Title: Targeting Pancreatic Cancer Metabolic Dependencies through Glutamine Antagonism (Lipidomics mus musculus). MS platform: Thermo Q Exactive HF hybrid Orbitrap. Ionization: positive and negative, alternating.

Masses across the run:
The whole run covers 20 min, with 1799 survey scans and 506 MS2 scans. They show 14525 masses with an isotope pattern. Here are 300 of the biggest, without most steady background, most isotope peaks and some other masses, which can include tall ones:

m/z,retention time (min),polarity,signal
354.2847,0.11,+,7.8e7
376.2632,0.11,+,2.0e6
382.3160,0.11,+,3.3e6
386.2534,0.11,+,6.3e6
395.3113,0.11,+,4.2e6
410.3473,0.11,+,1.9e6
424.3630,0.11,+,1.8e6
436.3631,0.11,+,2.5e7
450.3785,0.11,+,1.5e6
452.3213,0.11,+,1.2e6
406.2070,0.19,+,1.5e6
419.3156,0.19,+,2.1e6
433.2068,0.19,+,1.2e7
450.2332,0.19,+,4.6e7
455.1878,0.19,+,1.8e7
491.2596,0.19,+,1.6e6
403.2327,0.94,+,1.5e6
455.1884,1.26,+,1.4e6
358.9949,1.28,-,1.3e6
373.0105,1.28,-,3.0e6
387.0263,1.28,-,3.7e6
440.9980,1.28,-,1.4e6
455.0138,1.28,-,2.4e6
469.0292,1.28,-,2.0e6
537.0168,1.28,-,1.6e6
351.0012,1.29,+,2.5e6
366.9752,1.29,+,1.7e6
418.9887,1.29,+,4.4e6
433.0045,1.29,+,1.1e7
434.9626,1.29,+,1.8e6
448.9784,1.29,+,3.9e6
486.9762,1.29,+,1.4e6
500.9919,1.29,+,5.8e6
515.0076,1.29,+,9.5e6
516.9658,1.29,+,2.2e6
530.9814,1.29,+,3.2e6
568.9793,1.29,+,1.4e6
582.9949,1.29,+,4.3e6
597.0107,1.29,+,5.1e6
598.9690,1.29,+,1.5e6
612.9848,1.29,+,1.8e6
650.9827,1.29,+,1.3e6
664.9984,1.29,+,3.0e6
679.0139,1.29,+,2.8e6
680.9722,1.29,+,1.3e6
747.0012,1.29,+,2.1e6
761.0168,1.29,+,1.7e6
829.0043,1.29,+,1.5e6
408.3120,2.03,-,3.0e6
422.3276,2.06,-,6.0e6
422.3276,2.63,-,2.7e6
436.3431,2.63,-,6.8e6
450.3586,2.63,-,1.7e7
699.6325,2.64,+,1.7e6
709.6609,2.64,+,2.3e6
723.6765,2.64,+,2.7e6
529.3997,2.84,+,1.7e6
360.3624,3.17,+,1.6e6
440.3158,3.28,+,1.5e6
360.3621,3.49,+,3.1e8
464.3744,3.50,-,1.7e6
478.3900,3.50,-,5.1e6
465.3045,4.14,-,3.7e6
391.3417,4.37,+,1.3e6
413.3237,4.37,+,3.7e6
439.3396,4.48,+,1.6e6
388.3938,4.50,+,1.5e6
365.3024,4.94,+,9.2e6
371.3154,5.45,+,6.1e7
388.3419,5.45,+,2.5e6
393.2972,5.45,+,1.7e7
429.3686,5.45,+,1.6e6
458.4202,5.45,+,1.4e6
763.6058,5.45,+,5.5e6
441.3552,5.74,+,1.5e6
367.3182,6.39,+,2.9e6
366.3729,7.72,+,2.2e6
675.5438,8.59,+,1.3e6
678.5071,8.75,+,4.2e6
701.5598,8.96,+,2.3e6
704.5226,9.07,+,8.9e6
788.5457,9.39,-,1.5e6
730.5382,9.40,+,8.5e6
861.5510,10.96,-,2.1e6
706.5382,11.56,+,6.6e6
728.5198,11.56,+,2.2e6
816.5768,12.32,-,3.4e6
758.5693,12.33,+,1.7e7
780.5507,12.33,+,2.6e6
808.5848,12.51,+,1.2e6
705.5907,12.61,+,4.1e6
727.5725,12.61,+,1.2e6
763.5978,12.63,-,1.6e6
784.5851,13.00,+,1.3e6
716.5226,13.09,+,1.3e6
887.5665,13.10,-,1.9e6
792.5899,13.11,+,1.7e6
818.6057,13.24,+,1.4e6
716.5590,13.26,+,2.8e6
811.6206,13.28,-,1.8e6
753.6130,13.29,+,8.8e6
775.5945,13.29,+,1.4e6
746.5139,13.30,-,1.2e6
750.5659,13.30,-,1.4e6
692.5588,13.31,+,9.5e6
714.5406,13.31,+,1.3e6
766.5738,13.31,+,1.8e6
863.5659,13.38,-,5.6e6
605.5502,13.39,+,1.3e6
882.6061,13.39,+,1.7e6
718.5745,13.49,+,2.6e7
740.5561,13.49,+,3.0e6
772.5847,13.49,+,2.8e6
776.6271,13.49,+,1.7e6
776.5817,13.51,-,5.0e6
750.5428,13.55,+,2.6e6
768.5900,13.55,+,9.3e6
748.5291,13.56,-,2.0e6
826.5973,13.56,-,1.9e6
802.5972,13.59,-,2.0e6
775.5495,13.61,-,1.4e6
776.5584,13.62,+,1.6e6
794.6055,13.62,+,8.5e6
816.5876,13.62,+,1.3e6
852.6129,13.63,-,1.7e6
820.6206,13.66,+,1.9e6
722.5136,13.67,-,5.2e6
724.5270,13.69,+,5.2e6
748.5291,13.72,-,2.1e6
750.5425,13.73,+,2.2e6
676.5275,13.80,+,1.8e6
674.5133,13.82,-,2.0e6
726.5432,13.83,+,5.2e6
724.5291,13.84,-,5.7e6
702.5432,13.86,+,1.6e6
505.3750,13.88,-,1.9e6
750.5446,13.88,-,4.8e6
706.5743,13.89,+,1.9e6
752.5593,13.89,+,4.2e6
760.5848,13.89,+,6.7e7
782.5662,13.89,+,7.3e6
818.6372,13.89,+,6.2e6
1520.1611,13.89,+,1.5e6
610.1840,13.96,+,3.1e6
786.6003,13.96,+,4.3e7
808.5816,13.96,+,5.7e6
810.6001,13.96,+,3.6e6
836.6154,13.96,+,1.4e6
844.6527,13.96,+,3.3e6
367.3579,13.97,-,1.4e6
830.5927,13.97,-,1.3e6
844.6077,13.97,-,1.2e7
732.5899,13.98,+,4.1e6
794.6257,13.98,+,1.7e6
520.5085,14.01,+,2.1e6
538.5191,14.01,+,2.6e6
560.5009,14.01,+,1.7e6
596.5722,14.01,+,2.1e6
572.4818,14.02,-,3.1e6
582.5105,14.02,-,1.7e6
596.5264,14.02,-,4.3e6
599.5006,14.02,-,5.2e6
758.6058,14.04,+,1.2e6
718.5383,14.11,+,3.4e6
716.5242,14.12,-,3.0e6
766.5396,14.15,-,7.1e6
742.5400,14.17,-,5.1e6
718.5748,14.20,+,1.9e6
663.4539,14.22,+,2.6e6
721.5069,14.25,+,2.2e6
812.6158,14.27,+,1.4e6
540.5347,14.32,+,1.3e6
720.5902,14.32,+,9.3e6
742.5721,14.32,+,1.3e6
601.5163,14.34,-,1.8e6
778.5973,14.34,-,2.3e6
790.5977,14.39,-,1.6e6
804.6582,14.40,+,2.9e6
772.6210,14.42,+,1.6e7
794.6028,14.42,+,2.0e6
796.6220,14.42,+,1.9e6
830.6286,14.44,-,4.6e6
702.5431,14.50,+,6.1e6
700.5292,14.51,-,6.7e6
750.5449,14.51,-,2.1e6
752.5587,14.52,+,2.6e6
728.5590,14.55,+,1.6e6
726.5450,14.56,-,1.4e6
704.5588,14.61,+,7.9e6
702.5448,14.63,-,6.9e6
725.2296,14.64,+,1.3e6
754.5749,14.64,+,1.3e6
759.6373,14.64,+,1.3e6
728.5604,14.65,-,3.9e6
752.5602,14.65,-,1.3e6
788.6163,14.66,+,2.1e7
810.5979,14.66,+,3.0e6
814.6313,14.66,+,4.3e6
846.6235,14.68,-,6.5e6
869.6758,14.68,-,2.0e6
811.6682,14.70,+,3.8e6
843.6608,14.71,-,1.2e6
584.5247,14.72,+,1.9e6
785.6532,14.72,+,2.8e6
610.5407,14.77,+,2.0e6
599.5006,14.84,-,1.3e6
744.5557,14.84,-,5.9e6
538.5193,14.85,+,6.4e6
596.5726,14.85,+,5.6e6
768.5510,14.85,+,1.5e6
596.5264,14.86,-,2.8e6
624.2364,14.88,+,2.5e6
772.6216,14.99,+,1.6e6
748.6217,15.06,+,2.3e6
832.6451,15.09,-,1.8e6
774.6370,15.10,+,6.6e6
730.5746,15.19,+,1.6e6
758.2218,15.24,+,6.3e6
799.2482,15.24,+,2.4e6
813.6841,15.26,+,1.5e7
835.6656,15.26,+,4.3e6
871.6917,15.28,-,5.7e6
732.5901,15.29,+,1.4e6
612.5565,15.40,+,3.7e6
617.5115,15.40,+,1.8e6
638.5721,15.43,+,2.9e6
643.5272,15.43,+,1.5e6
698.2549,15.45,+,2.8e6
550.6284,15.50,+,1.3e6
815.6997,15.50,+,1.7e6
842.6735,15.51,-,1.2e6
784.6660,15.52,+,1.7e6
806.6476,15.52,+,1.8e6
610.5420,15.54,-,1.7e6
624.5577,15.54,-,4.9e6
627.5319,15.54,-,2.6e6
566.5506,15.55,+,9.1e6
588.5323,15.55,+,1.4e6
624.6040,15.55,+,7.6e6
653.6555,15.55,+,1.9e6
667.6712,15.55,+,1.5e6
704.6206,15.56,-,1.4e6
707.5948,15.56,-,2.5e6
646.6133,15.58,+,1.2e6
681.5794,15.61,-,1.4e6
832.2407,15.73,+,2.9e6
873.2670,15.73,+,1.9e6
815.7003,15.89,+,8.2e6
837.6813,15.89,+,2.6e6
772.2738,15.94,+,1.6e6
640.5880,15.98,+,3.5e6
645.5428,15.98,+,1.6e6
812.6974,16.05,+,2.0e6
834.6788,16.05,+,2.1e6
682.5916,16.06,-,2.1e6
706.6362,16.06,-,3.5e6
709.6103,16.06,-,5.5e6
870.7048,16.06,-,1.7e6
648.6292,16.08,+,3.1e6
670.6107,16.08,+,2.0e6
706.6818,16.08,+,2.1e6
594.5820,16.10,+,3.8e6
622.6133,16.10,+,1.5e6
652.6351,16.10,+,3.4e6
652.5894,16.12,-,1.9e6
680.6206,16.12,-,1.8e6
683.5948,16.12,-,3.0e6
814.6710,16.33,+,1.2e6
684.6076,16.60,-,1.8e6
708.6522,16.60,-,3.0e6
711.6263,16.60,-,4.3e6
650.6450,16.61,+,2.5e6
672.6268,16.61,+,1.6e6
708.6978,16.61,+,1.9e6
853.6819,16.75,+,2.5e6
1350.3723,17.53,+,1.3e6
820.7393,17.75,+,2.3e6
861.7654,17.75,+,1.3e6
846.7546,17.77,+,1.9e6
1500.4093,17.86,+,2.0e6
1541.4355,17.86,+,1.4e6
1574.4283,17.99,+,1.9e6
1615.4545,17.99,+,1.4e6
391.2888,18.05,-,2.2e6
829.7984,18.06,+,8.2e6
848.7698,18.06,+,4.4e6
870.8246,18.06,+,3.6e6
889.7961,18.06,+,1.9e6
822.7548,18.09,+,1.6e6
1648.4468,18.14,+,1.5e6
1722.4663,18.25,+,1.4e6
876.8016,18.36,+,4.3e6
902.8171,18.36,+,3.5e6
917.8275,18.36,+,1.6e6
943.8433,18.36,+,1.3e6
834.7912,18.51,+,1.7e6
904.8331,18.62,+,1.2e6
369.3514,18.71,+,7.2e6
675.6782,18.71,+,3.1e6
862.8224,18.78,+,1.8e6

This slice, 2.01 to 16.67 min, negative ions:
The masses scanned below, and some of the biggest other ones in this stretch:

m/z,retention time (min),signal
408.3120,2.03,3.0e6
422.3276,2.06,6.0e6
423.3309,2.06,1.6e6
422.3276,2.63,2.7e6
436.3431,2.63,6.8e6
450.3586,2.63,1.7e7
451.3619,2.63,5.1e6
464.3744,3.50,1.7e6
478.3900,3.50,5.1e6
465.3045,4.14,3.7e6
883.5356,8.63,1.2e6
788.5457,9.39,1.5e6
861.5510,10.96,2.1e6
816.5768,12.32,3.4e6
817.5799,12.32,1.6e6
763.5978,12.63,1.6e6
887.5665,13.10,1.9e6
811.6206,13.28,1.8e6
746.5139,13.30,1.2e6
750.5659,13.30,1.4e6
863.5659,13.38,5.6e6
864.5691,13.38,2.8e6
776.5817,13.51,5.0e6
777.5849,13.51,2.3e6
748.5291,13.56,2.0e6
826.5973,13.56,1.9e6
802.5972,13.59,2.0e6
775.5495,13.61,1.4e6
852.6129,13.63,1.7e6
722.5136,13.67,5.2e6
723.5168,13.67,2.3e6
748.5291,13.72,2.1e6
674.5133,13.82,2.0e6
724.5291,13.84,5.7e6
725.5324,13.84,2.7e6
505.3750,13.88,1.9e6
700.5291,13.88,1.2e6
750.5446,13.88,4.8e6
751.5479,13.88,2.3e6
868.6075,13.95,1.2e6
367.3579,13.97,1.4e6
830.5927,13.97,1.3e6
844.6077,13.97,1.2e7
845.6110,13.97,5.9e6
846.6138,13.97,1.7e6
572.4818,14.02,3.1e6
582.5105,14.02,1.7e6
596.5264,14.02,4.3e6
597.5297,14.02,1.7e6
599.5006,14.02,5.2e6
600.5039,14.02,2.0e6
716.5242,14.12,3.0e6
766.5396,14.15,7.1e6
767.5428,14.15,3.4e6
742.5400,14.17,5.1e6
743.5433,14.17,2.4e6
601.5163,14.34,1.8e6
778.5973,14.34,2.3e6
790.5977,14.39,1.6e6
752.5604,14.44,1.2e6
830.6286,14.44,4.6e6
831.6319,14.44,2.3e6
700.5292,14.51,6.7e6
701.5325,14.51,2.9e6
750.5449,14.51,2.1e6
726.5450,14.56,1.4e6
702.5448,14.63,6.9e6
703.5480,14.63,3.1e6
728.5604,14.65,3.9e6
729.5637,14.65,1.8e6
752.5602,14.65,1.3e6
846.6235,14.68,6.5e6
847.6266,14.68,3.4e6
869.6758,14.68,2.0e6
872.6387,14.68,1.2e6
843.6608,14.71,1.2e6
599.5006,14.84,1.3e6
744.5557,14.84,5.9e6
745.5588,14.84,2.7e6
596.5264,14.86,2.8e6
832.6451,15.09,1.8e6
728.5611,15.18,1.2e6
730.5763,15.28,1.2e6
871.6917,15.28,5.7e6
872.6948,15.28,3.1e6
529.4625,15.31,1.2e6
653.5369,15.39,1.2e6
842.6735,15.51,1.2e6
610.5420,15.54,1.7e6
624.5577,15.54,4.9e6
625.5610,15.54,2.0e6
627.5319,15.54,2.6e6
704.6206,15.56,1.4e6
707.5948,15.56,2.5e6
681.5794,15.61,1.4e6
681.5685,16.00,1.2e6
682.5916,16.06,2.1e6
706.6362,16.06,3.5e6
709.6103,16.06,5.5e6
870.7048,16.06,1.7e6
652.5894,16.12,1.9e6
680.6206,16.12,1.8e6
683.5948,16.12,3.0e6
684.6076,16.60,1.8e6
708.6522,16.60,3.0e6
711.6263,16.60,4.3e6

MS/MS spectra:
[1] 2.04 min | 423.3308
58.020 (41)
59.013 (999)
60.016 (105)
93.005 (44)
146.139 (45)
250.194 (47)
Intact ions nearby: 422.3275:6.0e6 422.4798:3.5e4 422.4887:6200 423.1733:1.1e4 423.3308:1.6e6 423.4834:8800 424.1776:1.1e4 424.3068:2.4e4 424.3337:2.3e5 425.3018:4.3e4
Best ion formula, uncertain: C25H44NO4-. The selected precursor is its M+1 isotope peak.

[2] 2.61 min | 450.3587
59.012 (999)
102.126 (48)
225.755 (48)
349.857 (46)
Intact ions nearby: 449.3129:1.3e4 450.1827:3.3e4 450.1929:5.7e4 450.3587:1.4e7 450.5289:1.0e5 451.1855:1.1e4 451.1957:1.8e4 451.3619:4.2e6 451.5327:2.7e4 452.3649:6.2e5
Best ion formula, uncertain: C27H48NO4-.

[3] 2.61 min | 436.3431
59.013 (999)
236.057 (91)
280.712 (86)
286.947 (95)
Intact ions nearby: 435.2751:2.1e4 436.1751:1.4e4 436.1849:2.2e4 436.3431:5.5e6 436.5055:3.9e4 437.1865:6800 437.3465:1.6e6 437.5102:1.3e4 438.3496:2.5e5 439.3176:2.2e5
Best ion formula, uncertain: C26H46NO4-.

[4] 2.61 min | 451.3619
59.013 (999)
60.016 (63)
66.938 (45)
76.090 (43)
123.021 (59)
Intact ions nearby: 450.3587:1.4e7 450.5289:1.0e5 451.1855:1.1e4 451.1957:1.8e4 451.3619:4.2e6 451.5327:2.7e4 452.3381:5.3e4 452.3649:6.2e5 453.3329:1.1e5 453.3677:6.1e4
Best ion formula, uncertain: C27H48NO4-. The selected precursor is its M+1 isotope peak.

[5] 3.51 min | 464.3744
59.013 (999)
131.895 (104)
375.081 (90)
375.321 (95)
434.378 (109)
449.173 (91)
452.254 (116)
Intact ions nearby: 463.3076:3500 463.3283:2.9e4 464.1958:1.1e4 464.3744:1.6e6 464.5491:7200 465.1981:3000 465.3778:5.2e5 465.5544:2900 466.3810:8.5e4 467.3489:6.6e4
Best ion formula, uncertain: C28H50NO4-.

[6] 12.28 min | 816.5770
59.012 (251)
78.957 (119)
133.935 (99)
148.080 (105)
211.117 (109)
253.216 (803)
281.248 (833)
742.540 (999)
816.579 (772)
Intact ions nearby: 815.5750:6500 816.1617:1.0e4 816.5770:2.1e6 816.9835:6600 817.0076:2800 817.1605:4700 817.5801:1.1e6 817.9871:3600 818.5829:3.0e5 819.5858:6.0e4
The ion is C44H83NO10P-. This scan alone may not settle the call.

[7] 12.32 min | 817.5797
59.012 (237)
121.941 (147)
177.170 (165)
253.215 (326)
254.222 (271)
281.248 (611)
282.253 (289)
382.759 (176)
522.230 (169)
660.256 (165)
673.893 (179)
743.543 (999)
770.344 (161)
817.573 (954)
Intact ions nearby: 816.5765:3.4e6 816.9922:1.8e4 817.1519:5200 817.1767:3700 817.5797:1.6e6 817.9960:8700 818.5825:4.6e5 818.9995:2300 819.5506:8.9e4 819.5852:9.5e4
The ion is C44H83NO10P-. The selected precursor is its M+1 isotope peak.

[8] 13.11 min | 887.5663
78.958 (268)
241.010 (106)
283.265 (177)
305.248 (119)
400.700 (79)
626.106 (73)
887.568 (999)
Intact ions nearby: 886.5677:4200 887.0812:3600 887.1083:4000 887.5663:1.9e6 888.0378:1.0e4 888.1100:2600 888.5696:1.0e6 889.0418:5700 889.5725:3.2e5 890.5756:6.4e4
The ion is C47H84O13P-. This scan alone may not settle the call.

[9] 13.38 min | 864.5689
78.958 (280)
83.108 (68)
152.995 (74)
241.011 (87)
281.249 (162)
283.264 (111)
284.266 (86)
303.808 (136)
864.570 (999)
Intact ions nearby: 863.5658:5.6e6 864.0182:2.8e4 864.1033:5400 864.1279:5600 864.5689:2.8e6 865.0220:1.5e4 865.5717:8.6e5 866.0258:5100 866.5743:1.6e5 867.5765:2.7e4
The ion is C45H84O13P-. The selected precursor is its M+1 isotope peak.

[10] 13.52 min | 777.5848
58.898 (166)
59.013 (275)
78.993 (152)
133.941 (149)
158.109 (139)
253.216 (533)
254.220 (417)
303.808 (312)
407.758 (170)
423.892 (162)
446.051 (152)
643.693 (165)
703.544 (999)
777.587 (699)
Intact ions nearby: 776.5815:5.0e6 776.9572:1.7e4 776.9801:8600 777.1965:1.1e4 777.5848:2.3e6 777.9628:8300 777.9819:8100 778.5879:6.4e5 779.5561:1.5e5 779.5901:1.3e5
Best ion formula, uncertain: C42H83NO9P-. The selected precursor is its M+1 isotope peak.

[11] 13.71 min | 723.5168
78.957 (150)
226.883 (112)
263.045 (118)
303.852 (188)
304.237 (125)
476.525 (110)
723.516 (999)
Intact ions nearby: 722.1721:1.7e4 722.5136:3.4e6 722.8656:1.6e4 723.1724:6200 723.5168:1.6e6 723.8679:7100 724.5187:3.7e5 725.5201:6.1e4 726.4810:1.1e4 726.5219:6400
Best ion formula, uncertain: C41H73NO7P-. The selected precursor is its M+1 isotope peak.

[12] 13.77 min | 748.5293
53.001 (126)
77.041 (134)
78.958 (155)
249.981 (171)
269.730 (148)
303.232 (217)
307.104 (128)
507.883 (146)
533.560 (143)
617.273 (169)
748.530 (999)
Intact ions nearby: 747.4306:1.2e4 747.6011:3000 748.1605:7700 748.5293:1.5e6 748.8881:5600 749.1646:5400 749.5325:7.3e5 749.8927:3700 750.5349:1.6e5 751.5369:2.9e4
Best ion formula, uncertain: C43H75NO7P-.

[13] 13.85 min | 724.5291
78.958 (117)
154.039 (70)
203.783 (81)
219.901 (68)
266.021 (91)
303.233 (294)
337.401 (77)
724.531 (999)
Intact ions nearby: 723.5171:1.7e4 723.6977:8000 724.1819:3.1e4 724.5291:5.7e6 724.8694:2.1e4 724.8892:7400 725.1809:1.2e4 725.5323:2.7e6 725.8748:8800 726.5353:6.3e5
Best ion formula, uncertain: C41H75NO7P-. This scan alone may not settle the call.

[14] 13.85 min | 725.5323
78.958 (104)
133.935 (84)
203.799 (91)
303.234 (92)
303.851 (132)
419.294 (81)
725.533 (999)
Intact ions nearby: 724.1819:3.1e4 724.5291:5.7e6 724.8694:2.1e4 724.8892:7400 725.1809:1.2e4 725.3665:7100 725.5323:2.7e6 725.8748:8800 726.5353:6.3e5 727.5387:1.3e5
Best ion formula, uncertain: C41H75NO7P-. The selected precursor is its M+1 isotope peak.

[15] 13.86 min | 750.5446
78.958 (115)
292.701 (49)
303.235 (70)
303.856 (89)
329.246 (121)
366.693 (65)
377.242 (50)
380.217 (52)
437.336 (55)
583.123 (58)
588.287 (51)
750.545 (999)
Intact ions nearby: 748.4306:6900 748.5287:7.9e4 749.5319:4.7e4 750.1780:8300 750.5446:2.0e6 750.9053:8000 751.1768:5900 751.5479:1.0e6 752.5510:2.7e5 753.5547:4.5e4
Best ion formula, uncertain: C43H77NO7P-.

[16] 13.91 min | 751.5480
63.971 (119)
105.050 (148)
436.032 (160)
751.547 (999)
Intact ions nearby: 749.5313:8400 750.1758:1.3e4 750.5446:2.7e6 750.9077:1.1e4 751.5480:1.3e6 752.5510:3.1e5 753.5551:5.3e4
Best ion formula, uncertain: C43H77NO7P-. The selected precursor is its M+1 isotope peak.

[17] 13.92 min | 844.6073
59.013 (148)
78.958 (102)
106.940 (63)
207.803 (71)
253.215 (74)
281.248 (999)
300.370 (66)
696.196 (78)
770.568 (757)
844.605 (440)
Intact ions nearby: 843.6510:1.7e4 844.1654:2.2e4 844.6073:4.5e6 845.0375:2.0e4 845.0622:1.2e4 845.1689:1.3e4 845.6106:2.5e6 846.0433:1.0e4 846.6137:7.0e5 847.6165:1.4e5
Best ion formula, uncertain: C46H87NO10P-. This spectrum alone may not be enough to confirm it.

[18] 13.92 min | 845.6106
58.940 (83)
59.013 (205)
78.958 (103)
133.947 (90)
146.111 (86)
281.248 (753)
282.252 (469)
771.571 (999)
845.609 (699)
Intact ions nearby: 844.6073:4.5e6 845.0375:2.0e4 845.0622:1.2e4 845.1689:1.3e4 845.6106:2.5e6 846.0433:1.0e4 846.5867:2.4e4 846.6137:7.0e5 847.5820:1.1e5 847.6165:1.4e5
The ion is C46H87NO10P-. The selected precursor is its M+1 isotope peak.

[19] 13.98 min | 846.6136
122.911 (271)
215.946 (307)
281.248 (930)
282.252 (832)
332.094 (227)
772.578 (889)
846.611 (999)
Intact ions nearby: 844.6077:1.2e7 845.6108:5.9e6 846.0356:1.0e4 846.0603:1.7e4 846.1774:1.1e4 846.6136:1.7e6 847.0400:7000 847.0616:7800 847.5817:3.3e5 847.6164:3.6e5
Best ion formula, uncertain: C46H87NO10P-. The selected precursor is its M+2 isotope peak.

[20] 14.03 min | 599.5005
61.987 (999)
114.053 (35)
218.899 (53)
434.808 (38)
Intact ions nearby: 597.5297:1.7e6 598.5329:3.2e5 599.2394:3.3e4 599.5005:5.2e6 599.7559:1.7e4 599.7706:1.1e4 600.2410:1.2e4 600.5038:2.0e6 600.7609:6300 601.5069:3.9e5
Likely inorganic or metal-containing ion.

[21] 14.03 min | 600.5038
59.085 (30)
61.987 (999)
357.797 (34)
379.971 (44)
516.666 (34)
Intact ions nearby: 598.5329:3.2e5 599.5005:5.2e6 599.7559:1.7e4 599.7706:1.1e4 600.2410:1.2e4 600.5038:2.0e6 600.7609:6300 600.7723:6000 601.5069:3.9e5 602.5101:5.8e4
Likely inorganic or metal-containing ion.

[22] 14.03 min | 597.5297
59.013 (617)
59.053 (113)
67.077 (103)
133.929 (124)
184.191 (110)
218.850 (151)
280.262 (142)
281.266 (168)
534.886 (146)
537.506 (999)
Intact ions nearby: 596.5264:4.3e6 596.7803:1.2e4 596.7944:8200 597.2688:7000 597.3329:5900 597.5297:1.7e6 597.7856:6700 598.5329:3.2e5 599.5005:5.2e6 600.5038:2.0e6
The ion is C36H70NO5-. The selected precursor is its M+1 isotope peak.

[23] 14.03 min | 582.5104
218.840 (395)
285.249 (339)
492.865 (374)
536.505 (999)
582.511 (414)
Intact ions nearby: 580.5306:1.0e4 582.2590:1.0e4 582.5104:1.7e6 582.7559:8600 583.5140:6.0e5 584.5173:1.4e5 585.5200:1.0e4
The ion is C35H68NO5-. This scan alone may not settle the call.

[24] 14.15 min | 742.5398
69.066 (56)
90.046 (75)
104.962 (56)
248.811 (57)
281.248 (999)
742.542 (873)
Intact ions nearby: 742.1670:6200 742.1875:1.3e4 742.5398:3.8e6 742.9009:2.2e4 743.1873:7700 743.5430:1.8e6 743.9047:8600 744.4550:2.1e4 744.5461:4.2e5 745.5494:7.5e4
The ion is C41H77NO8P-.

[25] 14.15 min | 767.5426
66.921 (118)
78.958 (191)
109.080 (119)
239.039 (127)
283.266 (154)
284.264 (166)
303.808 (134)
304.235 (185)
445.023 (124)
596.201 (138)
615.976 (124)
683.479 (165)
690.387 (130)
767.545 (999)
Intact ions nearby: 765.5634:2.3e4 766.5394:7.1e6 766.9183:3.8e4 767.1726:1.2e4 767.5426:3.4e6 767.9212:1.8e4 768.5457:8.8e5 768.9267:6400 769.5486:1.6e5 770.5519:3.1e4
The ion is C43H77NO8P-. The selected precursor is its M+1 isotope peak.

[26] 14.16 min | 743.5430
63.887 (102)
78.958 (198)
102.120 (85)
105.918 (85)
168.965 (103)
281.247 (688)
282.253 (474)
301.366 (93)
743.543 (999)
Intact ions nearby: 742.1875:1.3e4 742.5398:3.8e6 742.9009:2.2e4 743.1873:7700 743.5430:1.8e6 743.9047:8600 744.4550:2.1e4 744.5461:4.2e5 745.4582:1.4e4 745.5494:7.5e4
Best ion formula, uncertain: C41H77NO8P-. The selected precursor is its M+1 isotope peak.

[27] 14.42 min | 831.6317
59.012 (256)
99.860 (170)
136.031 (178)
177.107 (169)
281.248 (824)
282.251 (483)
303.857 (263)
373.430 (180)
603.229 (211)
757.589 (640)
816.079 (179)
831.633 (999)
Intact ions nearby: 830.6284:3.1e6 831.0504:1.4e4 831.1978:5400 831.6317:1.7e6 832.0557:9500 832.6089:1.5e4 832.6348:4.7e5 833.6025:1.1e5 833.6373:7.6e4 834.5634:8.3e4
The ion is C46H89NO9P-. The selected precursor is its M+1 isotope peak.

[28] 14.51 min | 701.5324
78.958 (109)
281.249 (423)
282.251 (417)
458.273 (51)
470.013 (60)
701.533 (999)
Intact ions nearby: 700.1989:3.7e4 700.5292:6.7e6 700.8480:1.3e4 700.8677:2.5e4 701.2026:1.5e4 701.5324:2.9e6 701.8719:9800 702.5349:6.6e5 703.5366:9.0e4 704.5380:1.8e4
Best ion formula, uncertain: C39H75NO7P-. The selected precursor is its M+1 isotope peak.

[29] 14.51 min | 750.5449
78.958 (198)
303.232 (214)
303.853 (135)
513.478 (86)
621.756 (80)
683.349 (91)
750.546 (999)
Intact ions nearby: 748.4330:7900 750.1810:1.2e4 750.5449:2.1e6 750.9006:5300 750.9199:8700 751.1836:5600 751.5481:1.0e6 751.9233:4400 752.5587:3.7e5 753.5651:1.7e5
Best ion formula, uncertain: C43H77NO7P-.

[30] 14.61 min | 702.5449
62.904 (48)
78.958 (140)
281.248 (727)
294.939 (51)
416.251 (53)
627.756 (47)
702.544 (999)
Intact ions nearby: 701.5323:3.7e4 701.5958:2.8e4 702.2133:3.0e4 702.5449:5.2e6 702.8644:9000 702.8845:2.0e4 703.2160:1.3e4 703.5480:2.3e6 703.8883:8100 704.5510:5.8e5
Best ion formula, uncertain: C39H77NO7P-.

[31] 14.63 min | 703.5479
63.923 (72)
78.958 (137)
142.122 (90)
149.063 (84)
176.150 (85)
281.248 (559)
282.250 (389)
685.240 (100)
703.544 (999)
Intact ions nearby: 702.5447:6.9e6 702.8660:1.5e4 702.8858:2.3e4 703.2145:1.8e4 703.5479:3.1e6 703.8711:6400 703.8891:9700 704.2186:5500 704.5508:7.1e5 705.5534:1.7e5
Best ion formula, uncertain: C39H77NO7P-. The selected precursor is its M+1 isotope peak.

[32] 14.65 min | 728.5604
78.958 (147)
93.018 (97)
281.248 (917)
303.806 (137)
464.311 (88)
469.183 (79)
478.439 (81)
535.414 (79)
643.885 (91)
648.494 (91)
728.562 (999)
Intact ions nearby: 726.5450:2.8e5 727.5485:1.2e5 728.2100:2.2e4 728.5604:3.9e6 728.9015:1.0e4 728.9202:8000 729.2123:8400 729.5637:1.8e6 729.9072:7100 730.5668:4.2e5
The ion is C41H79NO7P-.

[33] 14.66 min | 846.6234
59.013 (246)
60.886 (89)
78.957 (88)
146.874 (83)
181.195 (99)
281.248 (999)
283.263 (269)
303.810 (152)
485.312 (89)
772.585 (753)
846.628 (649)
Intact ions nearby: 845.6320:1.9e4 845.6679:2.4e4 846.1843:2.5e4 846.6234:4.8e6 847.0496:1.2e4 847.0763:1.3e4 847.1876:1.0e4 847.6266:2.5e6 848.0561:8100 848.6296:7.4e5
Best ion formula, uncertain: C46H89NO10P-. This spectrum alone may not be enough to confirm it.

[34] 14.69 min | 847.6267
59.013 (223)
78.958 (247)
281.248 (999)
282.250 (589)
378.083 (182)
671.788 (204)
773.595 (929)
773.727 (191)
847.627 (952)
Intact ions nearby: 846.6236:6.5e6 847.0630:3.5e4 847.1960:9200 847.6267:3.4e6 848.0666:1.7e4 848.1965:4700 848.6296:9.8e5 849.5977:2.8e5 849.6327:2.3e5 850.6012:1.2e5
The ion is C46H89NO10P-. The selected precursor is its M+1 isotope peak.

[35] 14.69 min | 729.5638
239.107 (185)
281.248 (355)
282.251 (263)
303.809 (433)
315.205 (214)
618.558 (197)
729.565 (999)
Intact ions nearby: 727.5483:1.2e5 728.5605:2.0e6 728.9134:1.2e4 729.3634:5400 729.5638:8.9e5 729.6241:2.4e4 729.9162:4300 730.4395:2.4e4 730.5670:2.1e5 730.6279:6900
The ion is C41H79NO7P-. The selected precursor is its M+1 isotope peak.

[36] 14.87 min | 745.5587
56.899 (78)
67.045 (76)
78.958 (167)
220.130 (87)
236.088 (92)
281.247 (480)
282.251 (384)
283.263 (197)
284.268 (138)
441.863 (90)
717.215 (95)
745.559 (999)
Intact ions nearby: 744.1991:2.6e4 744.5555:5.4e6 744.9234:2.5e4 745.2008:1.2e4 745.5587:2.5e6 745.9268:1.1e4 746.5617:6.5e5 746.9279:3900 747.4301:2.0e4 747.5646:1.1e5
The ion is C41H79NO8P-. The selected precursor is its M+1 isotope peak.

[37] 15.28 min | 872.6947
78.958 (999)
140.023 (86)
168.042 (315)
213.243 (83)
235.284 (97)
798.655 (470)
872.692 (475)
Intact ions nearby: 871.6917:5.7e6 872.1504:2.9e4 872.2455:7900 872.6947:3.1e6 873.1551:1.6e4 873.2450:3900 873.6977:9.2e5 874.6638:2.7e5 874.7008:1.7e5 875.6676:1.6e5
The ion is C49H96N2O8P-. The selected precursor is its M+1 isotope peak.

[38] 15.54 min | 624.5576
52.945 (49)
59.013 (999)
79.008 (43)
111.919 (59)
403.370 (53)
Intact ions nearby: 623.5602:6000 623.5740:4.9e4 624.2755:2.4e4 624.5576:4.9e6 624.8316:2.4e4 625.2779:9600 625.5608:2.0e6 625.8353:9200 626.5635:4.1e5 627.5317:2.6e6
Best ion formula, uncertain: C38H74NO5-.

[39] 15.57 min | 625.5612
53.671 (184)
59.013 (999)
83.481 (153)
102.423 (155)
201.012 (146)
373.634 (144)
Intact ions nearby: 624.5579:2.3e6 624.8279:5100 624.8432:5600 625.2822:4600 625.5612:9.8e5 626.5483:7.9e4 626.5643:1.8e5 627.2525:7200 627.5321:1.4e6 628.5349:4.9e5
Best ion formula, uncertain: C38H74NO5-. The selected precursor is its M+1 isotope peak.

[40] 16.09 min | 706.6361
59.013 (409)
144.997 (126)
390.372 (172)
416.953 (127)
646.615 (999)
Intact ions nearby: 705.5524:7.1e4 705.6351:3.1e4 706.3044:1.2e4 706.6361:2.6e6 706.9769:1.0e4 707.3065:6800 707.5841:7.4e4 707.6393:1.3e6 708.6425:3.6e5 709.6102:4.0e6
Best ion formula, uncertain: C44H84NO5-.

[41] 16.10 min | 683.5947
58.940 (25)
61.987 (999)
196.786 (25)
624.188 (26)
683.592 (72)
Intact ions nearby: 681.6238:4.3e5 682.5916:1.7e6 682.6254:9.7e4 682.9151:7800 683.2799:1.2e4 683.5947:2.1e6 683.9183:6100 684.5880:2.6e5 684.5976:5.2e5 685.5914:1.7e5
Likely inorganic or metal-containing ion.

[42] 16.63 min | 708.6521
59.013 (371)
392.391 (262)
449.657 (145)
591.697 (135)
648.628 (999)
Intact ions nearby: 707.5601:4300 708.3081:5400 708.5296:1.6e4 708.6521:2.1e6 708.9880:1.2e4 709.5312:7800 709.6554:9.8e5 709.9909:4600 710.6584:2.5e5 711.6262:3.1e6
The ion is C44H86NO5-.

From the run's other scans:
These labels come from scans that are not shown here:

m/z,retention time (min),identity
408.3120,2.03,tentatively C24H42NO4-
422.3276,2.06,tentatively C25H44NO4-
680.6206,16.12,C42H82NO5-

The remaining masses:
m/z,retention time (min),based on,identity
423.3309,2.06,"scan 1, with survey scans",probably an isotope peak of 422.3276
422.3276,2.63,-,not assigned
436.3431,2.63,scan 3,tentatively C26H46NO4-
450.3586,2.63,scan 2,tentatively C27H48NO4-
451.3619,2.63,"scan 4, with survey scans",probably an isotope peak of 450.3586
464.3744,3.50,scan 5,tentatively C28H50NO4-
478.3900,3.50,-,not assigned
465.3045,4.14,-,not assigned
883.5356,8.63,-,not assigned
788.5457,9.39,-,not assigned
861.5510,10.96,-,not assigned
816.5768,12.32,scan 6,probably C44H83NO10P-
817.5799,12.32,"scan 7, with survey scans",probably an isotope peak of 816.5768
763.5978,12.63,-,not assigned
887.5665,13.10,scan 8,probably C47H84O13P-
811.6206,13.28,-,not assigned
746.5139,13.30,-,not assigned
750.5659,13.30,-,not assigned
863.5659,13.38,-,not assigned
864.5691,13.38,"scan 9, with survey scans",probably an isotope peak of 863.5659
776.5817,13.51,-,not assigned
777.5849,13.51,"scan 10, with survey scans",probably an isotope peak of 776.5817
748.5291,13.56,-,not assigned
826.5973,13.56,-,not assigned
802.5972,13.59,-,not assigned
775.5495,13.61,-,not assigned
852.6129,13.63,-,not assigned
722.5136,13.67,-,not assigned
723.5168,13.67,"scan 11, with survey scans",probably an isotope peak of 722.5136
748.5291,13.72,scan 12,tentatively C43H75NO7P-
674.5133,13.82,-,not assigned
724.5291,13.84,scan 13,tentatively C41H75NO7P-
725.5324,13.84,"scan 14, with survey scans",probably an isotope peak of 724.5291
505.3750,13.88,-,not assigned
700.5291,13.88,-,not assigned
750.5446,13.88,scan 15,tentatively C43H77NO7P-
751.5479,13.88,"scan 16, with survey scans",probably an isotope peak of 750.5446
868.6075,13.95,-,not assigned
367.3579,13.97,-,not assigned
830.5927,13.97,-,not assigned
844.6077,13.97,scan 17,tentatively C46H87NO10P-
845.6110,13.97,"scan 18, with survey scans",probably an isotope peak of 844.6077
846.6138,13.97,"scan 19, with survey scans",probably an isotope peak of 844.6077
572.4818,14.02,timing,probably [M+Cl]- of the molecule that gives 582.5105 (C34H67NO3)
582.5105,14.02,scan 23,"probably C35H68NO5-, which with 596.5264, 572.4818 and 599.5006 fits [M+HCOO]- of C34H67NO3"
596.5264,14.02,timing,probably [M+CH3COO]- of the molecule that gives 582.5105 (C34H67NO3)
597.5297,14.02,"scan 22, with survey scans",probably an isotope peak of 596.5264
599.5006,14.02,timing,probably [M+NO3]- of the molecule that gives 582.5105 (C34H67NO3)
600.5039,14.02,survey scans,probably an isotope peak of 599.5006
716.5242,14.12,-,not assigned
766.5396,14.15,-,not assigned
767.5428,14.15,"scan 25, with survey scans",probably an isotope peak of 766.5396
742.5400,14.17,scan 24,probably C41H77NO8P-
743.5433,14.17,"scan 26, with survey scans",probably an isotope peak of 742.5400
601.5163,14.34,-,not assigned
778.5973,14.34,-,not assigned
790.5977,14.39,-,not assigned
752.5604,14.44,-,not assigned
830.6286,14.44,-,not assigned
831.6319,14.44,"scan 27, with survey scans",probably an isotope peak of 830.6286
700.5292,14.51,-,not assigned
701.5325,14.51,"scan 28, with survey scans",probably an isotope peak of 700.5292
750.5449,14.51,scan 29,tentatively C43H77NO7P-
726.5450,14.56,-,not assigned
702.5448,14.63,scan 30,tentatively C39H77NO7P-
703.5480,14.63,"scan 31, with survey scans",probably an isotope peak of 702.5448
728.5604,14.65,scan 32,probably C41H79NO7P-
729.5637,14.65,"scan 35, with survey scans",probably an isotope peak of 728.5604
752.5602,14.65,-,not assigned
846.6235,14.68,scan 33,tentatively C46H89NO10P-
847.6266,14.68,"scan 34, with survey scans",probably an isotope peak of 846.6235
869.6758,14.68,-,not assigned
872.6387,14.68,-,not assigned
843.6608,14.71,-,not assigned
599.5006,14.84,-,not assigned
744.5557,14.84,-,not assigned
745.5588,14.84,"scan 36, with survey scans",probably an isotope peak of 744.5557
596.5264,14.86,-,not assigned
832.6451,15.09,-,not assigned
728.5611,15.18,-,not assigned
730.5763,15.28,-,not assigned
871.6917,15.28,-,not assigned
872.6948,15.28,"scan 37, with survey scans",probably an isotope peak of 871.6917
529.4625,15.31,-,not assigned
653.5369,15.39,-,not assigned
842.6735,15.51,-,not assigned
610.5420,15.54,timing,probably [M+HCOO]- of the molecule that gives 624.5577 (tentatively C36H71NO3)
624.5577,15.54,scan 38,"tentatively C38H74NO5-, which with 610.5420 and 627.5319 fits [M+CH3COO]- of C36H71NO3"
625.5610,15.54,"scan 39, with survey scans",probably an isotope peak of 624.5577
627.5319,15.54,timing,probably [M+NO3]- of the molecule that gives 624.5577 (tentatively C36H71NO3)
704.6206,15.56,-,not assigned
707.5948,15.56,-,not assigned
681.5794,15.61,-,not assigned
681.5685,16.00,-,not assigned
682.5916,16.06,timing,probably [M+Cl]- of the molecule that gives 706.6362 (tentatively C42H81NO3)
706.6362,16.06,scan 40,"tentatively C44H84NO5-, which with 682.5916 and 709.6103 fits [M+CH3COO]- of C42H81NO3"
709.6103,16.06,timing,probably [M+NO3]- of the molecule that gives 706.6362 (tentatively C42H81NO3)
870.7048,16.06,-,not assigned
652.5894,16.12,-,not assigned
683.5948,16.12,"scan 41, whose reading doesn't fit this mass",not assigned
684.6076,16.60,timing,probably [M+Cl]- of the molecule that gives 708.6522 (C42H83NO3)
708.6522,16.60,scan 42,"probably C44H86NO5-, which with 684.6076 and 711.6263 fits [M+CH3COO]- of C42H83NO3"
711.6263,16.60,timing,probably [M+NO3]- of the molecule that gives 708.6522 (C42H83NO3)

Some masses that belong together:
- At 14.02 min, 4 masses probably come from one molecule, C34H67NO3: 582.5105 [M+HCOO]-, 596.5264 [M+CH3COO]-, 572.4818 [M+Cl]- and 599.5006 [M+NO3]-.
- At 15.54 min, 3 masses probably come from one molecule, C36H71NO3: 624.5577 [M+CH3COO]-, 610.5420 [M+HCOO]- and 627.5319 [M+NO3]-.
- At 16.06 min, 3 masses probably come from one molecule, C42H81NO3: 706.6362 [M+CH3COO]-, 682.5916 [M+Cl]- and 709.6103 [M+NO3]-.
- At 16.60 min, 3 masses probably come from one molecule, C42H83NO3: 708.6522 [M+CH3COO]-, 684.6076 [M+Cl]- and 711.6263 [M+NO3]-.